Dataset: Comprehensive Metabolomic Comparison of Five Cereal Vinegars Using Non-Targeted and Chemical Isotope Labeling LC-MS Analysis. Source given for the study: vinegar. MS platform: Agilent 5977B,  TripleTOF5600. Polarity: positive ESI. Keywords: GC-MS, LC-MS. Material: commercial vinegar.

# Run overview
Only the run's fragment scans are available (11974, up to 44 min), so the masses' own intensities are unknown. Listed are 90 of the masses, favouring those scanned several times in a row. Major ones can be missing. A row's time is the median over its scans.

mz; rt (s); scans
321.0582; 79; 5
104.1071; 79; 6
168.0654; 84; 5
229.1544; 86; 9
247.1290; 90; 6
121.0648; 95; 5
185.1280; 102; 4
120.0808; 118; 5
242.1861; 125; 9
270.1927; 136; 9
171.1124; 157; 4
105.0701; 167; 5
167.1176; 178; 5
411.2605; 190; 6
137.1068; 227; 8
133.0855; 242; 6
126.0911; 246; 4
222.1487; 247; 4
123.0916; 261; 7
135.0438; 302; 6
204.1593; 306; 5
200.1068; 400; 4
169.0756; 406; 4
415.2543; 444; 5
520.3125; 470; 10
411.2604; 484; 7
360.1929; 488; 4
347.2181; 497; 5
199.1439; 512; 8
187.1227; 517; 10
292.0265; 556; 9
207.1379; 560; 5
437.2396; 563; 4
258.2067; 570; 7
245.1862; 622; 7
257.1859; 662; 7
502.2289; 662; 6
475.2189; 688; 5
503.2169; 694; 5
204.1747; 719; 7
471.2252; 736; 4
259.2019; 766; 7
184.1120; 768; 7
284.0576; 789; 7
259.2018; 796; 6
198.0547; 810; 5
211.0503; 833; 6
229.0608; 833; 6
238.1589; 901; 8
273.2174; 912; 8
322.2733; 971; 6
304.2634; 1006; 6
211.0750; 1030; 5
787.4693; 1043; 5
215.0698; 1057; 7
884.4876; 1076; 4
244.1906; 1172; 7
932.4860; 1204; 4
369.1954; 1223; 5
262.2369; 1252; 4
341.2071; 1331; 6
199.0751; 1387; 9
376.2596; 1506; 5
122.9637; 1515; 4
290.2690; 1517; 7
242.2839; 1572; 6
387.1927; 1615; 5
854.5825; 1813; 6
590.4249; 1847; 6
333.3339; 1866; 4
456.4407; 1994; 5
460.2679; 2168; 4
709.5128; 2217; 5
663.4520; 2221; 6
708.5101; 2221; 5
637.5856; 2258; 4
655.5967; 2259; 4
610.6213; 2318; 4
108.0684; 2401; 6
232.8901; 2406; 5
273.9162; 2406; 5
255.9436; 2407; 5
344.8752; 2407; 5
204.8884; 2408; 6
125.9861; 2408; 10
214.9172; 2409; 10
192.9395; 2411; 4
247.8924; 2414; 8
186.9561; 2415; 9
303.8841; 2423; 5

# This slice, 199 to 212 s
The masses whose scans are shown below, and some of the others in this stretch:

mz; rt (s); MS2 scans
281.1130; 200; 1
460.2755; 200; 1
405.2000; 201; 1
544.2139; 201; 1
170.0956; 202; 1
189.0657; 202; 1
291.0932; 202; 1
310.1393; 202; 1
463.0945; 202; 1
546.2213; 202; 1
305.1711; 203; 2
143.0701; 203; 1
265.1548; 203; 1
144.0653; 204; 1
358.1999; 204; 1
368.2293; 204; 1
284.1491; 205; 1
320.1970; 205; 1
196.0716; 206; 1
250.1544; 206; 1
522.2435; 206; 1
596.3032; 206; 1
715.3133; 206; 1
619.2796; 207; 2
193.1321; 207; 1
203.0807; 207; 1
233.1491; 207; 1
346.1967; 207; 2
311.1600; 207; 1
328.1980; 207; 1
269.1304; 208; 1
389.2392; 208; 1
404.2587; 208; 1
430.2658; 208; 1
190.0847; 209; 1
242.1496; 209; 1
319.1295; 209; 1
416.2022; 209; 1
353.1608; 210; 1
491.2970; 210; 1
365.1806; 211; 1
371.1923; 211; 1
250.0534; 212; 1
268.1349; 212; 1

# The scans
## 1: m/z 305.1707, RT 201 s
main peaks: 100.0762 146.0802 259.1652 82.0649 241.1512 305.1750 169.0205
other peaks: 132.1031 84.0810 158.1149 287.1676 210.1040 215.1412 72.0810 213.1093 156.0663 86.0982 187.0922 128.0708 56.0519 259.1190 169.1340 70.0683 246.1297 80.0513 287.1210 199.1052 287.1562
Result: Ion C13H25N2O6+, likely [M+H]+ of C13H24N2O6; structure open. Confidence 0.78.
Peak formulas, by exact mass:
  72.0810: C4H10N+
  82.0649: C5H8N+
  84.0810: C5H10N+
  100.0762: C5H10NO+
  128.0708: C6H10NO2+ loss of C7H15NO4
  132.1031: C6H14NO2+ loss of C7H11NO4
  146.0802: C6H12NO3+ loss of C7H13NO3
  156.0663: C7H10NO3+ loss of C6H15NO3
  169.1340: C9H17N2O+ loss of C4H8O5
  213.1093: C6H17N2O6+ loss of C7H8
  259.1190: C12H19O6+ loss of CH6N2
  259.1652: C12H23N2O4+ loss of CH2O2

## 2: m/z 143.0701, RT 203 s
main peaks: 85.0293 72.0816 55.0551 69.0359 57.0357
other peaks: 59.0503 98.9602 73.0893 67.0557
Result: Ion C7H11O3+, likely [M+H]+ of C7H10O3; structure open. Confidence 0.95.
Peak formulas, by exact mass:
  55.0551: C4H7+ loss of C3H4O3
  59.0503: C3H7O+ loss of C4H4O2
  85.0293: C4H5O2+ loss of C3H6O
Ranked candidates for C7H10O3 [M+H]+:
  2-Ethyl-4-Hydroxy-5-Methylfuran-3(2h)-One, CCC1OC(C)=C(O)C1=O, p=0.14
  something else, p=0.86

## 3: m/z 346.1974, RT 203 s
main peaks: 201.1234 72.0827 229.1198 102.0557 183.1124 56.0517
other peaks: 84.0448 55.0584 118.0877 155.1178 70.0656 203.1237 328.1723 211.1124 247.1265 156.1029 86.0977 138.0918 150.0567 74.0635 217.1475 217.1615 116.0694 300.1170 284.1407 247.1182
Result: Ion C15H28N3O6+, likely [M+H]+ of C15H27N3O6; structure open. Confidence 0.97.
Peak formulas, by exact mass:
  70.0656: C4H8N+
  84.0448: C4H6NO+
  86.0977: C5H12N+
  102.0557: C4H8NO2+
  155.1178: C8H15N2O+ loss of C7H13NO5
  156.1029: C8H14NO2+ loss of C7H14N2O4
  183.1124: C9H15N2O2+ loss of C6H13NO4
  201.1234: C9H17N2O3+ loss of C6H11NO3
  229.1198: C10H17N2O4+ loss of C5H11NO2
Ranked candidates for C15H27N3O6 [M+H]+:
  Val-Glu-Val, CC(C)C(N)C(=O)NC(CCC(=O)O)C(=O)NC(C(=O)O)C(C)C, p=0.28
  Glu-Val-Val, CC(C)C(NC(=O)C(NC(=O)C(N)CCC(=O)O)C(C)C)C(=O)O, p=0.10
  something else, p=0.62

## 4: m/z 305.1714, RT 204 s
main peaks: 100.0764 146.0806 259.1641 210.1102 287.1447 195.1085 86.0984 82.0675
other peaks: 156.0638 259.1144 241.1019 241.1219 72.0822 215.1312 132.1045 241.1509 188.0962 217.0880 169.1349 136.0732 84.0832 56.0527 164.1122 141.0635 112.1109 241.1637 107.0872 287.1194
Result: Ion C13H25N2O6+, likely [M+H]+ of C13H24N2O6; structure open. A better scan would help confirm this. Confidence 0.71.
Peak formulas, by exact mass:
  100.0764: C5H10NO+
  146.0806: C6H12NO3+ loss of C7H13NO3
  169.1349: C9H17N2O+ loss of C4H8O5
  259.1641: C12H23N2O4+ loss of CH2O2

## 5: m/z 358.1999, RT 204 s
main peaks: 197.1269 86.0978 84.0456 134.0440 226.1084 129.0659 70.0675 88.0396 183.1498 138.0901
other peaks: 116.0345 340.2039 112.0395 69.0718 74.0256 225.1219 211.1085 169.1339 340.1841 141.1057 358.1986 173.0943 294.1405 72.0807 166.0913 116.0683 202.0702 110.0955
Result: Small ions: 116.0345 C4H6NO3+, 112.0395 C5H6NO2+, 88.0396 C3H6NO2+, 84.0456 C4H6NO+. Commonly read as 84.0456 (glutamate or glutamine fragment), though other structures fit.

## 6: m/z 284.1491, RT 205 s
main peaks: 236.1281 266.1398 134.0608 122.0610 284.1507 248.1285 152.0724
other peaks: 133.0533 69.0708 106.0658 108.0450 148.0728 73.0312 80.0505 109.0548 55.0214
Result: Ion C14H22NO5+, likely [M+H]+ of C14H21NO5; structure open. Confidence 0.74.
Peak formulas, by exact mass:
  122.0610: C7H8NO+ loss of C7H14O4
  134.0608: C8H8NO+ loss of C6H14O4
  236.1281: C13H18NO3+ loss of CH4O2
  248.1285: C14H18NO3+ loss of 2 H2O
  266.1398: C14H20NO4+ loss of H2O
  284.1507: precursor

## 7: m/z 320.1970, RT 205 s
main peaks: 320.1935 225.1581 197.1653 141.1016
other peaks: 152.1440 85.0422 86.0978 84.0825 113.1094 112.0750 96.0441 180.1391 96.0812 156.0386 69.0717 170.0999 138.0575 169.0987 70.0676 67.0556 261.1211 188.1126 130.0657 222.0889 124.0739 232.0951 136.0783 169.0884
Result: Small ions: 152.1440 C10H18N+, 96.0812 C6H10N+.

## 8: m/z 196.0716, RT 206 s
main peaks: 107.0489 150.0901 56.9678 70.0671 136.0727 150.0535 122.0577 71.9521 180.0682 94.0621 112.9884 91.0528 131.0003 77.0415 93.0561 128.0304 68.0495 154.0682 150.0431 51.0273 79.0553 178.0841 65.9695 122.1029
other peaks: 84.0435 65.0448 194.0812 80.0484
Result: Small ions: 68.0495 C4H6N+.

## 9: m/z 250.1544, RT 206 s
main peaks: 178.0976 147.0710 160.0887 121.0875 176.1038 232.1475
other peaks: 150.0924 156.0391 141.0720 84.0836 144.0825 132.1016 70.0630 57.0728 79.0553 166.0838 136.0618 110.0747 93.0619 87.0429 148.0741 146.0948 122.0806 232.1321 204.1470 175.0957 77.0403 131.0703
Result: Ion C13H20N3O2+, likely [M+H]+ of C13H19N3O2; structure open. Confidence 0.85.
Peak formulas, by exact mass:
  79.0553: C6H7+ loss of C7H13N3O2
  132.1016: C6H14NO2+ loss of C7H6N2
  150.0924: C9H12NO+ loss of C4H8N2O
  160.0887: C11H12O+•
  178.0976: C9H12N3O+ loss of C4H8O

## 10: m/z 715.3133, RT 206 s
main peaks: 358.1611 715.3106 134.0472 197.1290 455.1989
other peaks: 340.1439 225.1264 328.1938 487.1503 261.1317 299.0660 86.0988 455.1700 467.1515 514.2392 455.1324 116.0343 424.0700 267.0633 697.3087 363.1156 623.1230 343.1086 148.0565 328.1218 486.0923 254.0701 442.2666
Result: Best ion formula, uncertain: C30H47N6O14+. This ion alone may not settle the call. Confidence 0.83.
Peak formulas, by exact mass:
  116.0343: C4H6NO3+
  134.0472: C5H4N5+
  197.1290: C10H17N2O2+
  261.1317: C8H17N6O4+
  340.1439: C22H18N3O+
  455.1324: C19H23N2O11+
  455.1989: C16H31N4O11+
  487.1503: C15H27N4O14+
  715.3106: precursor

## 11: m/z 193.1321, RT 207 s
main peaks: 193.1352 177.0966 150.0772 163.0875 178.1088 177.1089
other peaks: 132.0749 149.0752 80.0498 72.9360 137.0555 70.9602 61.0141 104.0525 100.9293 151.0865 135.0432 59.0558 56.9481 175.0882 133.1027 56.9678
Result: Best ion formula, uncertain: C11H17N2O+. This ion alone may not settle the call.

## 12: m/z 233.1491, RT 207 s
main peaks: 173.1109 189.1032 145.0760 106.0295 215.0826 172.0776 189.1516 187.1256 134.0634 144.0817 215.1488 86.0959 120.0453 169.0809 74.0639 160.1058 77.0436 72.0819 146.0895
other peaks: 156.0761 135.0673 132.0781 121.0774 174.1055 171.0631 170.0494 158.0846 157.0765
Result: Small ions: 86.0959 C5H12N+, 72.0819 C4H10N+. Commonly read as 86.0959 (leucine or isoleucine immonium), though other structures fit.

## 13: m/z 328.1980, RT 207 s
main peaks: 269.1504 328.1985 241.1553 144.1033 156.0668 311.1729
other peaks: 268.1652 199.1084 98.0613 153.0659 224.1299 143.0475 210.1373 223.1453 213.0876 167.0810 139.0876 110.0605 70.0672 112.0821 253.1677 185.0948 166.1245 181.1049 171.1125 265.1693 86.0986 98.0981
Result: Ion C14H26N5O4+, likely [M+H]+ of C14H25N5O4; structure open. Confidence 0.99.
Peak formulas, by exact mass:
  98.0613: C5H8NO+
  110.0605: C6H8NO+
  139.0876: C7H11N2O+ loss of C7H15N3O3
  144.1033: C7H14NO2+ loss of C7H12N4O2
  153.0659: C7H9N2O2+ loss of C7H17N3O2
  156.0668: C7H10NO3+ loss of C7H16N4O
  167.0810: C8H11N2O2+ loss of C6H15N3O2
  199.1084: C9H15N2O3+ loss of C5H11N3O
  213.0876: C9H13N2O4+ loss of C5H13N3
  223.1453: C12H19N2O2+ loss of C2H7N3O2
  224.1299: C12H18NO3+ loss of C2H8N4O
  241.1553: C12H21N2O3+ loss of C2H5N3O
  268.1652: C13H22N3O3+ loss of CH4N2O
  269.1504: C13H21N2O4+ loss of CH5N3
  311.1729: C14H23N4O4+ loss of NH3
  328.1985: precursor

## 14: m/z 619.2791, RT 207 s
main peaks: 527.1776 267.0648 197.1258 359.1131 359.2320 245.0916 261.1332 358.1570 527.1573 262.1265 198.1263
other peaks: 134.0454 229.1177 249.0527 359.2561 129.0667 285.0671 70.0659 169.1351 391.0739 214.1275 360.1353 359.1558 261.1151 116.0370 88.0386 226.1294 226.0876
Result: Small ions: 88.0386 C3H6NO2+, 70.0659 C4H8N+.

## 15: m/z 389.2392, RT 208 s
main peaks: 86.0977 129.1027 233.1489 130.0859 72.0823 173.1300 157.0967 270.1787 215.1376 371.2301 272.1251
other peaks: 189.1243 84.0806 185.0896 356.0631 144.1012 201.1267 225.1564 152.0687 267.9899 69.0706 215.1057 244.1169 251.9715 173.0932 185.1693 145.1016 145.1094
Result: Ion C17H33N4O6+, likely [M+H]+ of C17H32N4O6; structure open. Confidence 0.97.
Peak formulas, by exact mass:
  69.0706: C5H9+
  84.0806: C5H10N+
  86.0977: C5H12N+
  129.1027: C6H13N2O+
  130.0859: C6H12NO2+
  144.1012: C7H14NO2+
  145.1016: C11H13+
  145.1094: C5H13N4O+
  157.0967: C7H13N2O2+
  173.0932: C7H13N2O3+
  189.1243: C8H17N2O3+
  201.1267: C14H17O+
  215.1057: C14H15O2+
  225.1564: C7H21N4O4+ loss of C10H12O2
  233.1489: C10H21N2O4+ loss of C7H12N2O2
  272.1251: C11H18N3O5+ loss of C6H15NO
  371.2301: C17H31N4O5+ loss of H2O
Ranked candidates for C17H32N4O6 [M+H]+:
  CCC(C)C(NC(=O)C(NC(=O)CN)C(C)C)C(=O)NC(C(=O)O)C(C)O (in silico), p=0.07
  CC(C)CC(NC(=O)C(NC(=O)CN)C(C)C)C(=O)NC(C(=O)O)C(C)O (in silico), p=0.04
  something else, p=0.89

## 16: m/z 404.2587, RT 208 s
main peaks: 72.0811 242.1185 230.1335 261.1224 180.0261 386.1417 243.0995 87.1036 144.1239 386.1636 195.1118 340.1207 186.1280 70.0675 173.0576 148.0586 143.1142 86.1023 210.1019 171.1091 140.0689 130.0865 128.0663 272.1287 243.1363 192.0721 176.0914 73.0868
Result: Small ions: 144.1239 C5H14N5+, 72.0811 C4H10N+.

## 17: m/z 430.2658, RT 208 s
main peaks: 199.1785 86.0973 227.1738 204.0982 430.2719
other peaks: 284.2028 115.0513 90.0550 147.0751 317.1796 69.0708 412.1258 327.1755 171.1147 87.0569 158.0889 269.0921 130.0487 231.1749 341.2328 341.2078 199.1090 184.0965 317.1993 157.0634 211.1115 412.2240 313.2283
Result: Ion C19H36N5O6+, likely [M+H]+ of C19H35N5O6; structure open. Confidence 0.92.
Peak formulas, by exact mass:
  69.0708: C5H9+
  86.0973: C5H12N+
  90.0550: C3H8NO2+
  115.0513: C4H7N2O2+
  204.0982: C7H14N3O4+
  231.1749: C16H23O+ loss of C3H13N5O5

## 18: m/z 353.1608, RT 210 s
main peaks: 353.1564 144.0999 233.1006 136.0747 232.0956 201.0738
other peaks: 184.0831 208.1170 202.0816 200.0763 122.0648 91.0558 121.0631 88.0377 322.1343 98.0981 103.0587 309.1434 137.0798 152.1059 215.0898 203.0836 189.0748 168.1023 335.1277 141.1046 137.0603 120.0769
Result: Unassigned.

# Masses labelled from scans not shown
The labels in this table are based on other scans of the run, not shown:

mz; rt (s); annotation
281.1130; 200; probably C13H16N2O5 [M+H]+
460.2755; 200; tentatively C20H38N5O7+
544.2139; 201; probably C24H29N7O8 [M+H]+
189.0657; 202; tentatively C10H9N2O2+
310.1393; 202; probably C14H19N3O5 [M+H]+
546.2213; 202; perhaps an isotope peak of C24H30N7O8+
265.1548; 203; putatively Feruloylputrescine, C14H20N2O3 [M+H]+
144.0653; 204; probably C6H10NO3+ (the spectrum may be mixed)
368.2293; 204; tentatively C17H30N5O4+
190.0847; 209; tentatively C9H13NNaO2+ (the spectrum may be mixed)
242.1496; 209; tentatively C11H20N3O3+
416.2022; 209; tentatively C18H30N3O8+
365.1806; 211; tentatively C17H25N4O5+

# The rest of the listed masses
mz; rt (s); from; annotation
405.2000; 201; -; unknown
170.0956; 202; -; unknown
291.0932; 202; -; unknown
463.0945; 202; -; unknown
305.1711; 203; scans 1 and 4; probably C13H24N2O6 [M+H]+
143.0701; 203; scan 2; probably C7H10O3 [M+H]+
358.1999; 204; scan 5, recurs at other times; unknown (perhaps background, or a peak's tail)
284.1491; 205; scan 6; probably C14H21NO5 [M+H]+
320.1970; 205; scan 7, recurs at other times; unknown (perhaps background, or a peak's tail)
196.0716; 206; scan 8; unknown
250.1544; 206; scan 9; probably C13H19N3O2 [M+H]+
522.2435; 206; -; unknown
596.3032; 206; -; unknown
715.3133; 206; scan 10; tentatively C30H47N6O14+
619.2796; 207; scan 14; unknown
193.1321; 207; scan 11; tentatively C11H17N2O+
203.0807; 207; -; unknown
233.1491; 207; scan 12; unknown
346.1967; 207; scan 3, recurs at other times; probably C15H27N3O6 [M+H]+ (perhaps background, or a peak's tail)
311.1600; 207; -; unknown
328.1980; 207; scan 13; probably C14H25N5O4 [M+H]+
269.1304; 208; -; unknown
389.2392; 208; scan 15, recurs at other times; probably C17H32N4O6 [M+H]+ (perhaps background, or a peak's tail)
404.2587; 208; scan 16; unknown
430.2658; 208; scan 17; probably C19H35N5O6 [M+H]+
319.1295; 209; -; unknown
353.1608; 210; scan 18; unknown
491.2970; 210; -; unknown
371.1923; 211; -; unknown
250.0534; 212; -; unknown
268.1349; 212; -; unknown